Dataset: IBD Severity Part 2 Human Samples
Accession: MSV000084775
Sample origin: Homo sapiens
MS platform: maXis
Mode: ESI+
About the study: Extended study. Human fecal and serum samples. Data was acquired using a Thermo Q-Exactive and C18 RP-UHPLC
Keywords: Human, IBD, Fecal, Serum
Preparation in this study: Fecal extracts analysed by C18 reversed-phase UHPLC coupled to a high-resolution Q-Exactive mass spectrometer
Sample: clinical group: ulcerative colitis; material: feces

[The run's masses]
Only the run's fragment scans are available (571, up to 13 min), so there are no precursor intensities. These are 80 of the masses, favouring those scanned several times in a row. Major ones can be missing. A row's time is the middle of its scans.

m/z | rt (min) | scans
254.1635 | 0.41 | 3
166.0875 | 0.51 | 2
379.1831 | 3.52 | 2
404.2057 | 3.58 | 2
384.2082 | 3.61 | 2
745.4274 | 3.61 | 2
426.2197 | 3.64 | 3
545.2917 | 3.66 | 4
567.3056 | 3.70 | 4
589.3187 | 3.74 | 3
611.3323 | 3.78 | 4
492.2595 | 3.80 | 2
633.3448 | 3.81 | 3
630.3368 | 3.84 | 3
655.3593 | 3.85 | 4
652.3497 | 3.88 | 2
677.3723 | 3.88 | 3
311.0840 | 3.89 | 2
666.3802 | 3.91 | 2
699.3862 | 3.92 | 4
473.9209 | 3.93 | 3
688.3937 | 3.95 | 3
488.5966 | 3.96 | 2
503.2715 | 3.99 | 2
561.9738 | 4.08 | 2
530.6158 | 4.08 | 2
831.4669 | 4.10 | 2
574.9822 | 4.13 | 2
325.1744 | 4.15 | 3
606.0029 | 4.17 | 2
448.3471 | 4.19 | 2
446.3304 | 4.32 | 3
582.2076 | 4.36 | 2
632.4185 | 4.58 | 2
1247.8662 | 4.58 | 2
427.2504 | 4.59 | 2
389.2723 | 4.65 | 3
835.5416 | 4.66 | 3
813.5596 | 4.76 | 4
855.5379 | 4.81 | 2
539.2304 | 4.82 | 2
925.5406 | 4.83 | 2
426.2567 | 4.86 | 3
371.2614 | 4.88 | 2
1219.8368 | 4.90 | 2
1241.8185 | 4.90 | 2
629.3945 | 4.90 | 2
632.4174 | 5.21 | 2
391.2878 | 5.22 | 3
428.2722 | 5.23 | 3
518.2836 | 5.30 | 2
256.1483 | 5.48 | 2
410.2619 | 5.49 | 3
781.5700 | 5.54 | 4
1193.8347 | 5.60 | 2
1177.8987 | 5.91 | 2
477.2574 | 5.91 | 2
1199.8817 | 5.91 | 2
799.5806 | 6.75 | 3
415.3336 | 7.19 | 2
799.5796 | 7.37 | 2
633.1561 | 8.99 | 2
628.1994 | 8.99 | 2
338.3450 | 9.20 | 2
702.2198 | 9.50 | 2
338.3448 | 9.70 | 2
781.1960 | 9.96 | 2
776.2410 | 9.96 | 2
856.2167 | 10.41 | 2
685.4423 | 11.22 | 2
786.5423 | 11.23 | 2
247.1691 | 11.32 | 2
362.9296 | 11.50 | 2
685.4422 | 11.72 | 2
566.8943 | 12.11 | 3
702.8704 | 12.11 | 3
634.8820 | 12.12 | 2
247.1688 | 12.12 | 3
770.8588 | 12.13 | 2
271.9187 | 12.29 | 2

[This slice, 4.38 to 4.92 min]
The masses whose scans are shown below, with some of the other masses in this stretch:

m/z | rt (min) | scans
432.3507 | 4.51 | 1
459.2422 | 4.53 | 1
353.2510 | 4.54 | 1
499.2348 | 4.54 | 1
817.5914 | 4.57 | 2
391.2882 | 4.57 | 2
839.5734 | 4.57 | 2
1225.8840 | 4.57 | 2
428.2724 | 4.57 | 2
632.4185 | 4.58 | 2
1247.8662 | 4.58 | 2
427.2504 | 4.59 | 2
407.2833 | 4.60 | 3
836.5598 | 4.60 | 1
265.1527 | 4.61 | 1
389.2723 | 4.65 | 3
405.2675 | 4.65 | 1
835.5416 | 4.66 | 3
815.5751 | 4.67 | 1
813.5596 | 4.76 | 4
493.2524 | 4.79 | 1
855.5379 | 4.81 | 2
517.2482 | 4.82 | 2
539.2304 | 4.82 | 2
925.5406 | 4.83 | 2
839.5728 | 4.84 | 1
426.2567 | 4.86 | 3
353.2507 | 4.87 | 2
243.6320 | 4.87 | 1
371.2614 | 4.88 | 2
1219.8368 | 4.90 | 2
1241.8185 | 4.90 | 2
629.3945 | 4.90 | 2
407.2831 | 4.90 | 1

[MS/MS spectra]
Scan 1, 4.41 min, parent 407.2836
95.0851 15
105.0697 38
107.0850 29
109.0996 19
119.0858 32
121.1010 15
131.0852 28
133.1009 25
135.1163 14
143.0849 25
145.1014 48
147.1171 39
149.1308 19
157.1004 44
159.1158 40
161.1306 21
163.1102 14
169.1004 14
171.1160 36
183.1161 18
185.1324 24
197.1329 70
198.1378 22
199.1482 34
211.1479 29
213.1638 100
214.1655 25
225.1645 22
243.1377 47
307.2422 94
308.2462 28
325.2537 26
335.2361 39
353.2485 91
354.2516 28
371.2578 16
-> [M+H]+ of C24H38O5: 3-alpha-7-beta-12-keto, CC(CCC(=O)O)C1CCC2C3C(O)CC4CC(O)CCC4(C)C3CC(=O)C12C, or an isomer much like it. Likely class: Steroids and steroid derivatives.
Ranked candidates for C24H38O5 [M+H]+:
3-alpha-7-beta-12-keto, CC(CCC(=O)O)C1CCC2C3C(O)CC4CC(O)CCC4(C)C3CC(=O)C12C: 39%
CC(CCC(=O)O)C1CC(=O)C2C3CCC4CC(O)CCC4(C)C3CC(O)C12C: 3%
other: 58%
Peak formulas, by exact mass:
95.0851 C7H11+
105.0697 C8H9+
107.0850 C8H11+
119.0858 C9H11+
121.1010 C9H13+
131.0852 C10H11+
133.1009 C10H13+
135.1163 C10H15+
143.0849 C11H11+
145.1014 C11H13+
147.1171 C11H15+
157.1004 C12H13+
159.1158 C12H15+
169.1004 C13H13+
171.1160 C13H15+
183.1161 C14H15+
185.1324 C14H17+
199.1482 C15H19+
211.1479 C16H19+
213.1638 C16H21+
307.2422 C23H31+
335.2361 C24H31O+
371.2578 C24H35O3+ (loss of 2 H2O)

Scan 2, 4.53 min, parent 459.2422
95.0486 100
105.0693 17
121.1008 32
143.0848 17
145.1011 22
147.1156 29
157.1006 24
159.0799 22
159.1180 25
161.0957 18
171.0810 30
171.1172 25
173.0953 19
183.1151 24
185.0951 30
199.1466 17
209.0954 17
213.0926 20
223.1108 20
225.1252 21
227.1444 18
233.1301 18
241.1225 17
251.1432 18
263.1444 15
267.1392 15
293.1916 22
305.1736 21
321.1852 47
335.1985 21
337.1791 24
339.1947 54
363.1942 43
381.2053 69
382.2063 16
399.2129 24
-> The ion is C26H35O7+.
Ranked candidates for C26H34O7 [M+H]+:
CC1OC12C(C)(C(O)c1ccoc1)CCC1C34COC(=O)CC3OC(C)(C)C4CC(=O)C12C: 7%
Ganolucidoid B, CC(=O)OC1C(=O)C2=C(C(=O)CC3C2(C)CCC(O)C3(C)C)C2(C)C(=O)CC(C(C)=O)C12C: 4%
other: 89%
Peak formulas, by exact mass:
95.0486 C6H7O+
105.0693 C8H9+
121.1008 C9H13+
143.0848 C11H11+
145.1011 C11H13+
147.1156 C11H15+
157.1006 C12H13+
159.0799 C11H11O+
161.0957 C11H13O+
171.1172 C13H15+
173.0953 C12H13O+
185.0951 C13H13O+
199.1466 C15H19+
209.0954 C15H13O+
223.1108 C16H15O+
241.1225 C16H17O2+
251.1432 C18H19O+
305.1736 C18H25O4+
321.1852 C22H25O2+
335.1985 C23H27O2+
337.1791 C22H25O3+
339.1947 C22H27O3+
363.1942 C24H27O3+
381.2053 C24H29O4+ (loss of C2H6O3)

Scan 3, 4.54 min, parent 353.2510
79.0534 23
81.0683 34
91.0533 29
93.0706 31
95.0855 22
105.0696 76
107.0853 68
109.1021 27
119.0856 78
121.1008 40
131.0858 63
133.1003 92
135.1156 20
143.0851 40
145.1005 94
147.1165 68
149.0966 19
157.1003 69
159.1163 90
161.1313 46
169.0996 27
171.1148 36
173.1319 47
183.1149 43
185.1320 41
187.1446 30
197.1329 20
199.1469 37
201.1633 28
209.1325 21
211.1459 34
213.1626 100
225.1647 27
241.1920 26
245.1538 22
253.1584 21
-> The ion is C24H33O2+. Another ion of the same compound would help confirm this.
Peak formulas, by exact mass:
79.0534 C6H7+
91.0533 C7H7+
95.0855 C7H11+
105.0696 C8H9+
107.0853 C8H11+
119.0856 C9H11+
121.1008 C9H13+
131.0858 C10H11+
133.1003 C10H13+
135.1156 C10H15+
143.0851 C11H11+
145.1005 C11H13+
147.1165 C11H15+
157.1003 C12H13+
159.1163 C12H15+
161.1313 C12H17+
169.0996 C13H13+
173.1319 C13H17+
185.1320 C14H17+
199.1469 C15H19+
201.1633 C15H21+
209.1325 C16H17+
213.1626 C16H21+
245.1538 C16H21O2+
253.1584 C18H21O+

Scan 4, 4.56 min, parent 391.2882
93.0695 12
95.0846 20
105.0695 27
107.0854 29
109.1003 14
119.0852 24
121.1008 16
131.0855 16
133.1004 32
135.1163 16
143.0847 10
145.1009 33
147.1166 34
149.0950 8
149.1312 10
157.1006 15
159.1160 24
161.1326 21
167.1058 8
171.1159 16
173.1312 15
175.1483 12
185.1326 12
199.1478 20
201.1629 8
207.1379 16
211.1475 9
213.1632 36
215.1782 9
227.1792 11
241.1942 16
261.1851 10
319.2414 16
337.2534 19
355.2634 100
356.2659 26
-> The ion is C24H39O4+. Likely class: Steroids and steroid derivatives.
Peak formulas, by exact mass:
93.0695 C7H9+
95.0846 C7H11+
105.0695 C8H9+
107.0854 C8H11+
109.1003 C8H13+
119.0852 C9H11+
121.1008 C9H13+
131.0855 C10H11+
133.1004 C10H13+
135.1163 C10H15+
143.0847 C11H11+
145.1009 C11H13+
147.1166 C11H15+
149.0950 C10H13O+
149.1312 C11H17+
157.1006 C12H13+
159.1160 C12H15+
161.1326 C12H17+
167.1058 C10H15O2+
171.1159 C13H15+
173.1312 C13H17+
175.1483 C13H19+
185.1326 C14H17+
199.1478 C15H19+
201.1629 C15H21+
207.1379 C13H19O2+
211.1475 C16H19+
213.1632 C16H21+
215.1782 C16H23+
227.1792 C17H23+
241.1942 C18H25+
261.1851 C17H25O2+
319.2414 C24H31+
355.2634 C24H35O2+ (loss of 2 H2O)

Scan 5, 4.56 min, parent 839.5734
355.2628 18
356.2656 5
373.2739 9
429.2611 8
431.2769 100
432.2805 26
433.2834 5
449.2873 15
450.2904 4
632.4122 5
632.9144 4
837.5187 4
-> The ion is C48H80NaO10+. Likely class: Steroids and steroid derivatives.
Peak formulas, by exact mass:
355.2628 C24H35O2+
373.2739 C24H37O3+

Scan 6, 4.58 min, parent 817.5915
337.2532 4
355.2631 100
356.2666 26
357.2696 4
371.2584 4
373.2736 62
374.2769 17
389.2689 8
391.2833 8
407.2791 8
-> The ion is C48H81O10+. Likely class: Steroids and steroid derivatives.
Peak formulas, by exact mass:
355.2631 C24H35O2+
371.2584 C24H35O3+
373.2736 C24H37O3+
389.2689 C24H37O4+
391.2833 C24H39O4+
407.2791 C24H39O5+

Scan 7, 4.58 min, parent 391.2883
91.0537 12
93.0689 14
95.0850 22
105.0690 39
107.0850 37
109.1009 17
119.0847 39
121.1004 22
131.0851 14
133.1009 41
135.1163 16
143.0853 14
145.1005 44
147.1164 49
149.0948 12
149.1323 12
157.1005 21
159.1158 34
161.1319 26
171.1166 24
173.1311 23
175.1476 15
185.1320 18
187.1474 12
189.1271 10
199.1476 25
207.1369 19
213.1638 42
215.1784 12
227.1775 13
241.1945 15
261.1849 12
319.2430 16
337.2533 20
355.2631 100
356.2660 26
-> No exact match. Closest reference: a known compound, CC(CCC(=O)O)C1CCC2C3C(O)C(C)C4CC(O)CCC4(C)C3CC(O)C12C ([M+H-H2O]+ 405.2999), shifted by -14.0157 (-CH2). That gives C24H39O4+. The formula is firmer than the structure.
Peak formulas, by exact mass:
91.0537 C7H7+
93.0689 C7H9+
95.0850 C7H11+
105.0690 C8H9+
107.0850 C8H11+
109.1009 C8H13+
119.0847 C9H11+
121.1004 C9H13+
131.0851 C10H11+
133.1009 C10H13+
135.1163 C10H15+
143.0853 C11H11+
145.1005 C11H13+
147.1164 C11H15+
149.1323 C11H17+
157.1005 C12H13+
159.1158 C12H15+
161.1319 C12H17+
171.1166 C13H15+
173.1311 C13H17+
175.1476 C13H19+
185.1320 C14H17+
187.1474 C14H19+
189.1271 C13H17O+
199.1476 C15H19+
207.1369 C13H19O2+
213.1638 C16H21+
215.1784 C16H23+
241.1945 C18H25+
261.1849 C17H25O2+
355.2631 C24H35O2+ (loss of 2 H2O)

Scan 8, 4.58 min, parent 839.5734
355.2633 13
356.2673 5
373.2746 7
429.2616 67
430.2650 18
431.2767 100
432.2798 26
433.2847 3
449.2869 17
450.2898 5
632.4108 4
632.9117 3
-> The ion is C48H80NaO10+. Likely class: Steroids and steroid derivatives.
Peak formulas, by exact mass:
355.2633 C24H35O2+

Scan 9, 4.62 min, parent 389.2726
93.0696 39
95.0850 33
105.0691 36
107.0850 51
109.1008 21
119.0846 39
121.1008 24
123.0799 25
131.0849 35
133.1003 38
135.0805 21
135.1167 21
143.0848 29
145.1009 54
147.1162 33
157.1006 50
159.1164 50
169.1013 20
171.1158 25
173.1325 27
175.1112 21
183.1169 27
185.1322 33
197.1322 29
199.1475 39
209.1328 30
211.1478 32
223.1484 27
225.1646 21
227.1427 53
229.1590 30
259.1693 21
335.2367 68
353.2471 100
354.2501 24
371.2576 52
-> The ion is C24H37O4+. Likely class: Steroids and steroid derivatives.
Peak formulas, by exact mass:
93.0696 C7H9+
95.0850 C7H11+
105.0691 C8H9+
107.0850 C8H11+
109.1008 C8H13+
119.0846 C9H11+
121.1008 C9H13+
123.0799 C8H11O+
131.0849 C10H11+
133.1003 C10H13+
135.0805 C9H11O+
135.1167 C10H15+
143.0848 C11H11+
145.1009 C11H13+
147.1162 C11H15+
157.1006 C12H13+
159.1164 C12H15+
169.1013 C13H13+
171.1158 C13H15+
173.1325 C13H17+
175.1112 C12H15O+
183.1169 C14H15+
185.1322 C14H17+
197.1322 C15H17+
199.1475 C15H19+
209.1328 C16H17+
211.1478 C16H19+
227.1427 C16H19O+
229.1590 C16H21O+
259.1693 C17H23O2+
335.2367 C24H31O+ (loss of 3 H2O)
353.2471 C24H33O2+ (loss of 2 H2O)
371.2576 C24H35O3+ (loss of H2O)

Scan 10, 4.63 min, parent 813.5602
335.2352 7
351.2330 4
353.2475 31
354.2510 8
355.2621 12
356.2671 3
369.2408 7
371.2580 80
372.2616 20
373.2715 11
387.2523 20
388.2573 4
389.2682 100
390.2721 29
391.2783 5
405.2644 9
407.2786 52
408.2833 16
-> The ion is C48H77O10+.
Peak formulas, by exact mass:
335.2352 C24H31O+
353.2475 C24H33O2+
355.2621 C24H35O2+
369.2408 C24H33O3+
371.2580 C24H35O3+
373.2715 C24H37O3+
387.2523 C24H35O4+
389.2682 C24H37O4+
407.2786 C24H39O5+

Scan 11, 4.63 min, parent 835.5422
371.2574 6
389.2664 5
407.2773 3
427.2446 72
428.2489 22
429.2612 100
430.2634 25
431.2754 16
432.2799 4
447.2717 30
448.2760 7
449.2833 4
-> This mass peaks at the same time as that of scan 1, and the two masses fit one molecule, C24H38O5, as [M+H]+ there and [2M+Na]+ here. That would make the ion C48H76NaO10+.
Peak formulas, by exact mass:
371.2574 C24H35O3+
431.2754 C24H40NaO5+
449.2833 C33H37O+

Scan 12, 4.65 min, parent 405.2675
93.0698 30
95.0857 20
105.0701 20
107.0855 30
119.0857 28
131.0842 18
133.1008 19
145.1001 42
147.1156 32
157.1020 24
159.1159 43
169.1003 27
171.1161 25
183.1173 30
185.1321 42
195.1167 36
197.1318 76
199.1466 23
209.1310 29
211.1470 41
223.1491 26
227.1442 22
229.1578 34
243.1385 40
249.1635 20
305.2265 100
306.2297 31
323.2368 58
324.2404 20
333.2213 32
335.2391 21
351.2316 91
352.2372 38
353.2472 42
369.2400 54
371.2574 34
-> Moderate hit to 3a-7,12-diketo-cholanic-acid, CC(CCC(=O)O)C1CCC2C3C(=O)CC4CC(O)CCC4(C)C3CC(=O)C12C; C24H36O5 as [M+H]+. The formula is firmer than the structure. Class: Lipids and lipid-like molecules > Steroids and steroid derivatives.
Peak formulas, by exact mass:
93.0698 C7H9+
95.0857 C7H11+
105.0701 C8H9+
107.0855 C8H11+
119.0857 C9H11+
145.1001 C11H13+
147.1156 C11H15+
159.1159 C12H15+
169.1003 C13H13+
171.1161 C13H15+
185.1321 C14H17+
195.1167 C15H15+
197.1318 C15H17+
199.1466 C15H19+
209.1310 C16H17+
211.1470 C16H19+
229.1578 C16H21O+
305.2265 C23H29+
323.2368 C23H31O+
333.2213 C24H29O+
351.2316 C24H31O2+ (loss of 3 H2O)
369.2400 C24H33O3+ (loss of 2 H2O)

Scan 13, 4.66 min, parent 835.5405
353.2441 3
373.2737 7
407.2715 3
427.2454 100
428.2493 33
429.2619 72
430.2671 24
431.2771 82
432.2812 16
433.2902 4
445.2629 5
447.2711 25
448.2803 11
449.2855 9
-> This mass peaks at the same time as that of scan 1, and the two masses fit one molecule, C24H38O5, as [M+H]+ there and [2M+Na]+ here. That would make the ion C48H76NaO10+.
Peak formulas, by exact mass:
373.2737 C24H37O3+
429.2619 C26H37O5+
448.2803 C26H40O6+•
449.2855 C24H42NaO6+

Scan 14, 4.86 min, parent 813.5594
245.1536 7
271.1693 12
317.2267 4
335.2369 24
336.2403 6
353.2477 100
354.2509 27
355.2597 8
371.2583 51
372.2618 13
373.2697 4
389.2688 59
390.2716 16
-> The ion is C48H77O10+. Likely class: Steroids and steroid derivatives.
Peak formulas, by exact mass:
245.1536 C16H21O2+
271.1693 C18H23O2+
317.2267 C24H29+
335.2369 C24H31O+
353.2477 C24H33O2+
371.2583 C24H35O3+
389.2688 C24H37O4+

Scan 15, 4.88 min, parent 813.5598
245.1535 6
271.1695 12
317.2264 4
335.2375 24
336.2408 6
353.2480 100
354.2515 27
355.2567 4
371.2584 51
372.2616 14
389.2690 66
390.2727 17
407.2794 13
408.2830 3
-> The ion is C48H77O10+.

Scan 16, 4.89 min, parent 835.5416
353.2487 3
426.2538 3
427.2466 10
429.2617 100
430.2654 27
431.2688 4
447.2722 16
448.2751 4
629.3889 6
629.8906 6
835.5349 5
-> This mass peaks at the same time as that of scan 1, and the two masses fit one molecule, C24H38O5, as [M+H]+ there and [2M+Na]+ here. The ion is then C48H76NaO10+.
Peak formulas, by exact mass:
427.2466 C26H35O5+
835.5349 C48H76NaO10+ precursor

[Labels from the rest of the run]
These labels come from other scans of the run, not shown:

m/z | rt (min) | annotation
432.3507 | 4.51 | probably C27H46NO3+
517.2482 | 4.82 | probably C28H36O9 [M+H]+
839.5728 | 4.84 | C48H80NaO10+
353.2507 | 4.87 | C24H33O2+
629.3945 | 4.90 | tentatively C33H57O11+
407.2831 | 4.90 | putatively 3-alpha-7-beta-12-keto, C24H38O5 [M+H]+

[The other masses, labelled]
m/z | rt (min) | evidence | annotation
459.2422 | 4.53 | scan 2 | C26H35O7+
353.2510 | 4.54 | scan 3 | probably C24H33O2+
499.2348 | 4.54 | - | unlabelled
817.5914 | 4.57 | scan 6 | C48H81O10+
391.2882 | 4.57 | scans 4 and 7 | C24H39O4+
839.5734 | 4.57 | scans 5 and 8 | C48H80NaO10+
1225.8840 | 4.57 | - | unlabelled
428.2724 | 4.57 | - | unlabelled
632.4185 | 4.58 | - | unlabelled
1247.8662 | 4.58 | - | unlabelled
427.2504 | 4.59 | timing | probably [M+Na]+ of the molecule that gives 405.2675 (tentatively 3a-7,12-diketo-cholanic-acid or an isomer)
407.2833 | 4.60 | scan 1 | 3-alpha-7-beta-12-keto or an isomer, C24H38O5 [M+H]+
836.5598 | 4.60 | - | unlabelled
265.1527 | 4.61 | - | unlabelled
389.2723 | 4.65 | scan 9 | C24H37O4+
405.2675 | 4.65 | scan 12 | tentatively 3a-7,12-diketo-cholanic-acid or an isomer, C24H36O5 [M+H]+
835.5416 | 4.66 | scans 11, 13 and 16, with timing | probably [2M+Na]+ of the molecule that gives 407.2833 (3-alpha-7-beta-12-keto or an isomer)
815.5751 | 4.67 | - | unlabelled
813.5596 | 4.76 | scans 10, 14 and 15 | C48H77O10+
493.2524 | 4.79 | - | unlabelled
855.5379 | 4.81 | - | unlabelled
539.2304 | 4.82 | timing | probably [M+Na]+ of the molecule that gives 517.2482 (C28H36O9)
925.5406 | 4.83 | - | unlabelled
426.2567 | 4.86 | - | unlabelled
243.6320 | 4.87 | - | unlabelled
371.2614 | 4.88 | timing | probably [M+H-2H2O]+ of the molecule that gives 407.2831 (putatively 3-alpha-7-beta-12-keto)
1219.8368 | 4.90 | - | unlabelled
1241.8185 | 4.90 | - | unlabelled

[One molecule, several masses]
- At 4.60 min, 2 masses probably come from one molecule, 3-alpha-7-beta-12-keto or an isomer (C24H38O5): 407.2833 [M+H]+ and 835.5416 [2M+Na]+.
- At 4.65 min, 2 masses probably come from one molecule, tentatively 3a-7,12-diketo-cholanic-acid or an isomer (C24H36O5): 405.2675 [M+H]+ and 427.2504 [M+Na]+.
- At 4.82 min, 2 masses probably come from one molecule, C28H36O9: 517.2482 [M+H]+ and 539.2304 [M+Na]+.
- At 4.90 min, 2 masses probably come from one molecule, putatively 3-alpha-7-beta-12-keto (C24H38O5): 407.2831 [M+H]+ and 371.2614 [M+H-2H2O]+.